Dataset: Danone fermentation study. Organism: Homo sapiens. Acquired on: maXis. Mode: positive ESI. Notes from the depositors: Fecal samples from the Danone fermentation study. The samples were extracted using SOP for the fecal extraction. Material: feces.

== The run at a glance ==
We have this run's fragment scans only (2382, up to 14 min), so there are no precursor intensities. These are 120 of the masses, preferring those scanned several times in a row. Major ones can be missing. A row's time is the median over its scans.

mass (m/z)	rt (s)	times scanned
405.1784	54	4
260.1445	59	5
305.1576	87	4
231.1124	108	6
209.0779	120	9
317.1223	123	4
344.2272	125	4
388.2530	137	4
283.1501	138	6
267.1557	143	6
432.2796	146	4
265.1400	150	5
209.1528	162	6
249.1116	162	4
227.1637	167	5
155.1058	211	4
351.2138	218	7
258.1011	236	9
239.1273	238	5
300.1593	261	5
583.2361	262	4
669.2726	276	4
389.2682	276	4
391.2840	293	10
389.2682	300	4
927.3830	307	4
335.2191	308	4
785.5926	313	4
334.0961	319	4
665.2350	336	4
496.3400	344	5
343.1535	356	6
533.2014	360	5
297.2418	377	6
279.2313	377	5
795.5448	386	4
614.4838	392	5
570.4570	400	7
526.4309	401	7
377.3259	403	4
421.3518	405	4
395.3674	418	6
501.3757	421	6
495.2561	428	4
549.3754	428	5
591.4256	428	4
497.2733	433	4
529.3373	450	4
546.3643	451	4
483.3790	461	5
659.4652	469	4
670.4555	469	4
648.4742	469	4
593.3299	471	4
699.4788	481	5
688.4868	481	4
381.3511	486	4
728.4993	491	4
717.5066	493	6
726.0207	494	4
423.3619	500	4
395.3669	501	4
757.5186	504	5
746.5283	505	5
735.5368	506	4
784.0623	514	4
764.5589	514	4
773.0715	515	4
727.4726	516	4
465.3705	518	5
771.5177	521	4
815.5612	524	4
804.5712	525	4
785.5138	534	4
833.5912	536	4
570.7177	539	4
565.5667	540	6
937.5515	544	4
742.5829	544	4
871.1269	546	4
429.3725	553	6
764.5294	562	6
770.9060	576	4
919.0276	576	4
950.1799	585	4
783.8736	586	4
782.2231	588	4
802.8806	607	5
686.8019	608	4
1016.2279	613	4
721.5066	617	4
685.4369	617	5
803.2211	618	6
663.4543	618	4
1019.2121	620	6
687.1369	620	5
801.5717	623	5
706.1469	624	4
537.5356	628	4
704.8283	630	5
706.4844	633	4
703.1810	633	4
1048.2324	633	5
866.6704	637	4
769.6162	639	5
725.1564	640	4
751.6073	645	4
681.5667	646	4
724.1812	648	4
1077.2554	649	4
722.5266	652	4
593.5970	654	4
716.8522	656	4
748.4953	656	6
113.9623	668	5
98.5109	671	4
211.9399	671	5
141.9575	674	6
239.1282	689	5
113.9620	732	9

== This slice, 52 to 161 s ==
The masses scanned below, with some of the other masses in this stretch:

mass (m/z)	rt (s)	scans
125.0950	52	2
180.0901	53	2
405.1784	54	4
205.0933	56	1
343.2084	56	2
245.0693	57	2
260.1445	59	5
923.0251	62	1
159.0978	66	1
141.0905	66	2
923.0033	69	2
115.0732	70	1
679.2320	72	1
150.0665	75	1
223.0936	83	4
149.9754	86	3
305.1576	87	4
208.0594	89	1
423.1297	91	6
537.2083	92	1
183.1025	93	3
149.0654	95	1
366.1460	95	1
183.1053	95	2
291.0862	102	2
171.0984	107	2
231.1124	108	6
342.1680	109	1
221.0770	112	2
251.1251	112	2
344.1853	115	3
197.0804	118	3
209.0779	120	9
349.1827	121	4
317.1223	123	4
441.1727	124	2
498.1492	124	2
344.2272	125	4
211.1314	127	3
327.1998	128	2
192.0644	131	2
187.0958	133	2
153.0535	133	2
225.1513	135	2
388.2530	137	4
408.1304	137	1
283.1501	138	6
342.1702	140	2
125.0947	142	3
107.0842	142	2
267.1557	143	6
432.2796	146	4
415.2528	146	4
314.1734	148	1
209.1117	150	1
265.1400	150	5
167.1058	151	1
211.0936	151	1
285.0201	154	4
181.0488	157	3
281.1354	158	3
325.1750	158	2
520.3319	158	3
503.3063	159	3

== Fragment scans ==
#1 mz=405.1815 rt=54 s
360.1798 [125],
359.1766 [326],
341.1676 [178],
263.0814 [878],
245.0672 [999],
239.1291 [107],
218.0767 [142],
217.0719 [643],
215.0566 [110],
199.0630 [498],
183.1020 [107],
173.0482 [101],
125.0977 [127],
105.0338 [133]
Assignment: Best ion formula, uncertain: C24H25N2O4+. This scan alone may not settle the call.
Fragment ions: 105.0338 C7H5O+; 215.0566 C12H9NO3+•; 217.0719 C12H11NO3+•; 239.1291 C16H17NO+•; 245.0672 C13H11NO4+•; 263.0814 C16H11N2O2+ loss of C8H14O2

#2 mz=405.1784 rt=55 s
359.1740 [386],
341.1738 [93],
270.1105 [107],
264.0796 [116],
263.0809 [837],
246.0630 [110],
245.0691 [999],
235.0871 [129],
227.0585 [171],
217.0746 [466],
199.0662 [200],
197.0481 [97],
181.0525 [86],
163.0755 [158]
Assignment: Best ion formula, uncertain: C22H26N2NaO4+. This scan alone may not settle the call.

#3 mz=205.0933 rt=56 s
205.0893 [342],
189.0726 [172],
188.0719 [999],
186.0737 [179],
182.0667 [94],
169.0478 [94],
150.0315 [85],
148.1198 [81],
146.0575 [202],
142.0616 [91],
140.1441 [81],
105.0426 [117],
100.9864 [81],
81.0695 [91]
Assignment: Small ions: 81.0695 C6H9+.

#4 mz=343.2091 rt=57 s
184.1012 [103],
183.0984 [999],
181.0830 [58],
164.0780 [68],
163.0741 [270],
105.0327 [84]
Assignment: Composition C16H32NaO6+; not identified further.
Fragment ions: 105.0327 C7H5O+; 163.0741 C10H11O2+; 181.0830 C8H14NaO3+ loss of C8H18O3; 183.0984 C8H16NaO3+ loss of C8H16O3

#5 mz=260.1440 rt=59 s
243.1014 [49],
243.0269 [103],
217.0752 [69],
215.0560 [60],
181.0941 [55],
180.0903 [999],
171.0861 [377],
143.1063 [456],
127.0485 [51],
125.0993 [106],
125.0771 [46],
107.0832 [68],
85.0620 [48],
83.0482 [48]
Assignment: Small ions: 171.0861 C6H11N4O2+, 143.1063 C8H15O2+.

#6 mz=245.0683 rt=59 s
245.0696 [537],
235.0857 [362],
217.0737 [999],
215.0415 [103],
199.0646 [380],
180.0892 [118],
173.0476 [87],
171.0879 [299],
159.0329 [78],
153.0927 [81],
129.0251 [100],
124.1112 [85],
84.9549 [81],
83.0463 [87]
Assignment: Reads as metal adduct ion.

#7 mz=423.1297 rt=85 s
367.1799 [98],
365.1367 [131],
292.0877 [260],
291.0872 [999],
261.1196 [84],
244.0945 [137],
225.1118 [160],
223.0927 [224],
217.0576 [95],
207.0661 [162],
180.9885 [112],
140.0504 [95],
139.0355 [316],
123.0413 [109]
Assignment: Best ion formula, uncertain: C20H23O10+.

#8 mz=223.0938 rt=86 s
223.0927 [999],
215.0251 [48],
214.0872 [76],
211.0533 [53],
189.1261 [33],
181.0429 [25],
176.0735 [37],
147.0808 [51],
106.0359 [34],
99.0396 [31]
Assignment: Best ion formula, uncertain: C10H16NaO4+. This scan alone may not settle the call.

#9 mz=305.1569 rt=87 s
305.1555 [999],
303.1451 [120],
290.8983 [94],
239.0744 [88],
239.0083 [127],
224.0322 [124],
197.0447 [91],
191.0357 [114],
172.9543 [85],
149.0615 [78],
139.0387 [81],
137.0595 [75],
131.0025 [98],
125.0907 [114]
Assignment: Best ion formula, uncertain: C12H26NaO7+. This ion alone may not settle the call.

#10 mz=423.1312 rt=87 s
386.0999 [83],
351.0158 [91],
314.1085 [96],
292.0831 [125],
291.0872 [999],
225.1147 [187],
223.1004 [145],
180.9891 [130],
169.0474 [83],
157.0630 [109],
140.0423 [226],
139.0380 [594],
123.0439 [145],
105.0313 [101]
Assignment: Precursor loses C5H8O4 to 291.0872. Small ions: 123.0439 C7H7O2+.

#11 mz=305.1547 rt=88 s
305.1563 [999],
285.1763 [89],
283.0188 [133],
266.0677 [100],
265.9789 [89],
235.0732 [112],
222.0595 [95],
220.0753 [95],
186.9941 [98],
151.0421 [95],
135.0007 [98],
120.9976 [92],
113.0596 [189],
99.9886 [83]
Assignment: Small ions: 113.0596 C6H9O2+.

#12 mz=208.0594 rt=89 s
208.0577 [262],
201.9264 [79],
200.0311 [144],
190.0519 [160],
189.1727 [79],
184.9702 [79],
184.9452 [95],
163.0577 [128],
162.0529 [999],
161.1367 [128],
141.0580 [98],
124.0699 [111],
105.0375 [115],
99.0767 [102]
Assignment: Composition C10H10NO4+; not identified further. This scan alone may not settle the call.

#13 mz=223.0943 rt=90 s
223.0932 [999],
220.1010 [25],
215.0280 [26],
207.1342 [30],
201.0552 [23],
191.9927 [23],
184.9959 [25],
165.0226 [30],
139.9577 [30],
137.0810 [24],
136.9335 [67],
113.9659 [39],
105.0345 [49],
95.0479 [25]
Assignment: Best ion formula, uncertain: C10H16NaO4+. This scan alone may not settle the call.

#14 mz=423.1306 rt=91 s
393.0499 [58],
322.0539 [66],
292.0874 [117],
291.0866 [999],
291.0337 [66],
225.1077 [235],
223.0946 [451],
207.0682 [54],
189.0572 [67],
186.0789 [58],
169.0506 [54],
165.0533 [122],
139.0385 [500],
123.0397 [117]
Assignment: Precursor loses C5H8O4 to 291.0866. Small ions: 139.0385 C7H7O3+.

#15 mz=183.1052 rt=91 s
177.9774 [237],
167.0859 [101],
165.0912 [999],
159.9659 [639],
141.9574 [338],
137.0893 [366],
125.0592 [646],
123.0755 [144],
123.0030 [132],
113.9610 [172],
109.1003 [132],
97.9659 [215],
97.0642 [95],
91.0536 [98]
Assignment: Reads as inorganic or metal-containing ion. This scan alone may not settle the call.

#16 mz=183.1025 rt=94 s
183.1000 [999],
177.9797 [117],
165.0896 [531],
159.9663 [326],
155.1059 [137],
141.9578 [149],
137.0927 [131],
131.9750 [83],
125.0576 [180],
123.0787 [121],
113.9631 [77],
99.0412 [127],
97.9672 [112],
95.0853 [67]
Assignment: Precursor loses CO to 155.1059. Small ions: 155.1059 C9H15O2+, 95.0853 C7H11+.

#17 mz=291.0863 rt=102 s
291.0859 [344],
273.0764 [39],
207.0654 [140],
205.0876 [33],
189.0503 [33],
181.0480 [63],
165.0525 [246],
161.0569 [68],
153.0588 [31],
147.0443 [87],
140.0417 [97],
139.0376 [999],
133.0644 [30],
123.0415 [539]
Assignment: Composition C15H15O6+; not identified further. This scan alone may not settle the call.
Candidates for C15H14O6 [M+H]+, with the chance of each: epicatechin, Oc1cc(O)c2c(c1)OC(c1ccc(O)c(O)c1)C(O)C2 (0.24); 3`,4,4`,5,7-Pentahydroxyflavan, Oc1cc(O)c2c(c1)OC(c1ccc(O)c(O)c1)CC2O (0.05); not listed (0.71)
Fragment ions: 139.0376 C7H7O3+ loss of C8H8O3; 147.0443 C9H7O2+ loss of C6H8O4; 181.0480 C9H9O4+ loss of C6H6O2; 291.0859 C15H15O6+ (precursor)

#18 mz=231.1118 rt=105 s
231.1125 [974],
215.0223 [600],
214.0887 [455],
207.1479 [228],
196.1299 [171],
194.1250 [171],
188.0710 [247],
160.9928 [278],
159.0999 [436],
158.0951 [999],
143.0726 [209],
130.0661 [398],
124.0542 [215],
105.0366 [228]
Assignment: Composition C13H15N2O2+; not identified further. This scan alone may not settle the call. Some main peaks are unassigned, so the spectrum may be mixed.

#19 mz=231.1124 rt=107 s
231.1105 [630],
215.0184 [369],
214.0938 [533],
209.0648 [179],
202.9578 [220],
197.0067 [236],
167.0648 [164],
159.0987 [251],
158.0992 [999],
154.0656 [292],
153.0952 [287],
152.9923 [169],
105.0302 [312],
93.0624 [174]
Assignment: Composition C13H15N2O2+; not identified further. This scan alone may not settle the call. Some main peaks are unassigned, so the spectrum may be mixed.

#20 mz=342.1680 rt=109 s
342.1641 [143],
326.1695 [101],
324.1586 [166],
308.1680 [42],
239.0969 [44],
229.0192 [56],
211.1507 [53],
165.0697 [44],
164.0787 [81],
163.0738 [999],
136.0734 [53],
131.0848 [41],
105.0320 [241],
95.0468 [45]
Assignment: Best ion formula, uncertain: C20H24NO4+. This scan alone may not settle the call.
Fragment ions: 131.0848 C10H11+; 163.0738 C10H11O2+ loss of C10H13NO2; 165.0697 C13H9+ loss of C7H15NO4; 324.1586 C20H22NO3+ loss of H2O

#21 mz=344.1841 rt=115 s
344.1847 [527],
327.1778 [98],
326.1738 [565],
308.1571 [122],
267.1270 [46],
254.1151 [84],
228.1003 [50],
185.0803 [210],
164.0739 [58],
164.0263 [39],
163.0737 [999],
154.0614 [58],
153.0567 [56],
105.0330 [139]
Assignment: Composition C20H26NO4+; not identified further. This scan alone may not settle the call.
Fragment ions: 105.0330 C7H5O+; 163.0737 C10H11O2+ loss of C10H15NO2; 185.0803 C9H13O4+ loss of C11H13N; 228.1003 C14H14NO2+ loss of C6H12O2; 326.1738 C20H24NO3+ loss of H2O; 344.1847 C20H26NO4+ (precursor)

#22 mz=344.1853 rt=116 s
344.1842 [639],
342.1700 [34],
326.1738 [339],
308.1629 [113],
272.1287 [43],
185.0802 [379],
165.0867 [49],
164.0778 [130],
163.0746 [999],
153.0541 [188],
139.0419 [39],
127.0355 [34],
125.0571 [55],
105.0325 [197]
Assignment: Composition C20H26NO4+; not identified further.
Fragment ions: 105.0325 C7H5O+; 153.0541 C8H9O3+ loss of C12H17NO; 163.0746 C10H11O2+ loss of C10H15NO2; 185.0802 C9H13O4+ loss of C11H13N; 308.1629 C20H22NO2+ loss of 2 H2O; 326.1738 C20H24NO3+ loss of H2O; 344.1842 C20H26NO4+ (precursor)

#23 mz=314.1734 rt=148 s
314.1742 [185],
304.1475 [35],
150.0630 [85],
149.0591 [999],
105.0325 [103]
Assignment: Composition C19H24NO3+; not identified further. This scan alone may not settle the call.
Fragment ions: 105.0325 C7H5O+; 149.0591 C9H9O2+ loss of C10H15NO; 314.1742 C19H24NO3+ (precursor)

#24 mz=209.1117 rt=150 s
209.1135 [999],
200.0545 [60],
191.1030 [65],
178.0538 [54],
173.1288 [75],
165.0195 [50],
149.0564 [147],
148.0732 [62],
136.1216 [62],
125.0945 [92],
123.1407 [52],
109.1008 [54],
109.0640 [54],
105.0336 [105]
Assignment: Small ions: 109.1008 C8H13+.

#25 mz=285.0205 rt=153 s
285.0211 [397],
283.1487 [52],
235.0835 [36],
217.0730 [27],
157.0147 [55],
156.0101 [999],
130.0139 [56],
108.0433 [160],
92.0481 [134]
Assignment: Sulfachloropyridazine, C10H9ClN4O2S, [M+H]+, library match (level 2). SMILES n1nc(NS(=O)(=O)c2ccc(N)cc2)ccc1Cl Could also be Sulfaclozine (Nc1ccc(S(=O)(=O)Nc2cncc(Cl)n2)cc1). Belongs to Benzenoids / Benzene and substituted derivatives.
Fragment ions: 92.0481 C6H6N+ loss of C4H4ClN3O2S; 108.0433 C6H6NO+ loss of C4H4ClN3OS; 156.0101 C6H6NO2S+ loss of C4H4ClN3; 285.0211 C10H10ClN4O2S+ (precursor)

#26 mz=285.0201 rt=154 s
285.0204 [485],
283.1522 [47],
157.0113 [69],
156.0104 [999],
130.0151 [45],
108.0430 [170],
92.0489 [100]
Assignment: Sulfachloropyridazine, Nc1ccc(S(=O)(=O)Nc2ccc(Cl)nn2)cc1; C10H9ClN4O2S, [M+H]+. No standard was run. Class: Benzene and substituted derivatives.
Candidates for C10H9ClN4O2S [M+H]+, with the chance of each: Sulfachloropyridazine, Nc1ccc(S(=O)(=O)Nc2ccc(Cl)nn2)cc1 (0.91); Sulfaclozine, Nc1ccc(S(=O)(=O)Nc2cncc(Cl)n2)cc1 (0.04); not listed (0.05)
Fragment ions: 92.0489 C6H6N+ (piece *c1ccc(N)cc1); 108.0430 C6H6NO+ loss of C4H4ClN3OS; 130.0151 C4H5ClN3+ (piece *Nc1ccc(Cl)nn1); 156.0104 C6H6NO2S+ (piece *S(=O)(=O)c1ccc(N)cc1); 285.0204 C10H10ClN4O2S+ (precursor)

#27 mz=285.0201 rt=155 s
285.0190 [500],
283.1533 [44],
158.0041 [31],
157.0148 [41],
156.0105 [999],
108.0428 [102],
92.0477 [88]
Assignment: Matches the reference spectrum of Sulfachloropyridazine. Formula C10H9ClN4O2S, ion [M+H]+, structure Nc1ccc(S(=O)(=O)Nc2ccc(Cl)nn2)cc1. The isomer Sulfaclozine (Nc1ccc(S(=O)(=O)Nc2cncc(Cl)n2)cc1) fits about as well. (Benzenoids > Benzene and substituted derivatives).
Fragment ions: 108.0428 C4H4N4+•; 156.0105 C6H6NO2S+ loss of C4H4ClN3; 285.0190 C10H10ClN4O2S+ (precursor)

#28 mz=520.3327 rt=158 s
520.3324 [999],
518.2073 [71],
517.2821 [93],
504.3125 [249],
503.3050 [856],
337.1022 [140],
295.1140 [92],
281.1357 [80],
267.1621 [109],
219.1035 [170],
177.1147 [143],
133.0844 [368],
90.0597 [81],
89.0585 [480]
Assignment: undecaethylene glycol, OCCOCCOCCOCCOCCOCCOCCOCCOCCOCCOCCO; C22H46O12, [M+NH4]+. No standard was run.
Candidates for C22H46O12 [M+NH4]+, with the chance of each: undecaethylene glycol, OCCOCCOCCOCCOCCOCCOCCOCCOCCOCCOCCO (0.99); not listed (0.01)
Fragment ions: 89.0585 C4H9O2+ (piece *CCOCCO); 133.0844 C6H13O3+ (piece *CCOCCOCCO); 177.1147 C11H15NO+•; 219.1035 C16H13N+•; 503.3050 C22H47O12+ loss of NH3; 520.3324 C22H50NO12+ (precursor)

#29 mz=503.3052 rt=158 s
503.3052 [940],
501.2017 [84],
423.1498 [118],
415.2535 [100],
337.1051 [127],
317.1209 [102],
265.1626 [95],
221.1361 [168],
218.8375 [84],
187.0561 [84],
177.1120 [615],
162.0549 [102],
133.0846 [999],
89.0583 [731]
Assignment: Comes out with scan 28, and together they fit one molecule, C22H46O12, as [M+NH4]+ there and [M+H]+ here. Likely undecaethylene glycol, OCCOCCOCCOCCOCCOCCOCCOCCOCCOCCOCCO (C22H46O12, [M+H]+). Class: Organooxygen compounds.
Candidates for C22H46O12 [M+H]+, with the chance of each: undecaethylene glycol, OCCOCCOCCOCCOCCOCCOCCOCCOCCOCCOCCO (0.85); not listed (0.15)
Fragment ions: 89.0583 C4H9O2+ (piece *CCOCCO); 133.0846 C6H13O3+ (piece *CCOCCOCCO); 177.1120 C8H17O4+ (piece *CCOCCOCCOCCO); 265.1626 C12H25O6+ (piece *CCOCCOCCOCCOCCOCCO); 415.2535 C18H39O10+ (piece *OCCOCCOCCOCCOCCOCCOCCOCCOCCO); 503.3052 C22H47O12+ (precursor)

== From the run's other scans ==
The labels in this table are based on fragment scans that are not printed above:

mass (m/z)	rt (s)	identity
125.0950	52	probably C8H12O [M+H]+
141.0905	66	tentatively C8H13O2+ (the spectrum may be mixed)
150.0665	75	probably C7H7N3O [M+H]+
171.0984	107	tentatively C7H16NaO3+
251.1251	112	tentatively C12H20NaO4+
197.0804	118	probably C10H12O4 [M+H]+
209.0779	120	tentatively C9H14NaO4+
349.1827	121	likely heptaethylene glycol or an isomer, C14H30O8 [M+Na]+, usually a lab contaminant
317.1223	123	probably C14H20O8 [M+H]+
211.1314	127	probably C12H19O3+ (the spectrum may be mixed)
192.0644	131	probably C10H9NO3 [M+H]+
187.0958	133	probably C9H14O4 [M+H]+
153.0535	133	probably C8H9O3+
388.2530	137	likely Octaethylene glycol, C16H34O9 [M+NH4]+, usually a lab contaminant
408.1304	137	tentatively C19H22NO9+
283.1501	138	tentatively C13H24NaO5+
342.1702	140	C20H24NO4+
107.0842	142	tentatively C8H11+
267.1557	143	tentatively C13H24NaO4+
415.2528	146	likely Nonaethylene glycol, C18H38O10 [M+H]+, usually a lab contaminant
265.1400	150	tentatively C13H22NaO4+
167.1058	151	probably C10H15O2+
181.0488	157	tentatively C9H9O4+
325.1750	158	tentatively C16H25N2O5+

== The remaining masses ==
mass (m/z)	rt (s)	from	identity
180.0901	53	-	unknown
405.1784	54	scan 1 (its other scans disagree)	tentatively C24H25N2O4+
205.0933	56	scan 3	unknown
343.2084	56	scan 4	C16H32NaO6+
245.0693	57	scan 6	probably a metal adduct ion
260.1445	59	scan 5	unknown
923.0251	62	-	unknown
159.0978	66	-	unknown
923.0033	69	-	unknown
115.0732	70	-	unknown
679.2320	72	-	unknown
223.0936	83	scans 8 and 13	tentatively C10H16NaO4+
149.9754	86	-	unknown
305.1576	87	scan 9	tentatively C12H26NaO7+
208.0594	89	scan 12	probably C10H10NO4+
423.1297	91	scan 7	tentatively C20H23O10+
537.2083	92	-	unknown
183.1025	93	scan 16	unknown
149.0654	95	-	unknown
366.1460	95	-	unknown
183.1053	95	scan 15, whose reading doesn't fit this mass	unknown
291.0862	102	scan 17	probably C15H15O6+
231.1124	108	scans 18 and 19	probably C13H15N2O2+ (the spectrum may be mixed)
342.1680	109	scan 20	tentatively C20H24NO4+
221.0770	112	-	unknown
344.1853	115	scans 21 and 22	probably C20H26NO4+
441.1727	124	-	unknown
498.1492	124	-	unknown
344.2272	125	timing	probably [M+NH4]+ of the molecule that gives 349.1827 (likely heptaethylene glycol or an isomer), usually a lab contaminant
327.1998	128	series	probably a PEG-type polymer or detergent, one of a series 44.026 Da apart in neutral mass
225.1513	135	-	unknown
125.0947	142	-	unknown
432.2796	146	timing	probably [M+NH4]+ of the molecule that gives 415.2528 (likely Nonaethylene glycol), usually a lab contaminant
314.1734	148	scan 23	probably C19H24NO3+
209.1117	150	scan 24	unknown
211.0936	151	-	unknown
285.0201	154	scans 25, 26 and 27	putatively Sulfachloropyridazine or an isomer, C10H9ClN4O2S [M+H]+, often an added standard
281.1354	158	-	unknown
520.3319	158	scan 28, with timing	probably [M+NH4]+ of the molecule that gives 503.3063 (likely undecaethylene glycol), usually a lab contaminant
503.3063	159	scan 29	likely undecaethylene glycol, C22H46O12 [M+H]+, usually a lab contaminant

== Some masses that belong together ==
- At 121 s, 2 masses probably come from one molecule, likely heptaethylene glycol or an isomer (C14H30O8), usually a lab contaminant: 349.1827 [M+Na]+ and 344.2272 [M+NH4]+.
- At 146 s, 2 masses probably come from one molecule, likely Nonaethylene glycol (C18H38O10), usually a lab contaminant: 415.2528 [M+H]+ and 432.2796 [M+NH4]+.
- At 159 s, 2 masses probably come from one molecule, likely undecaethylene glycol (C22H46O12), usually a lab contaminant: 503.3063 [M+H]+ and 520.3319 [M+NH4]+.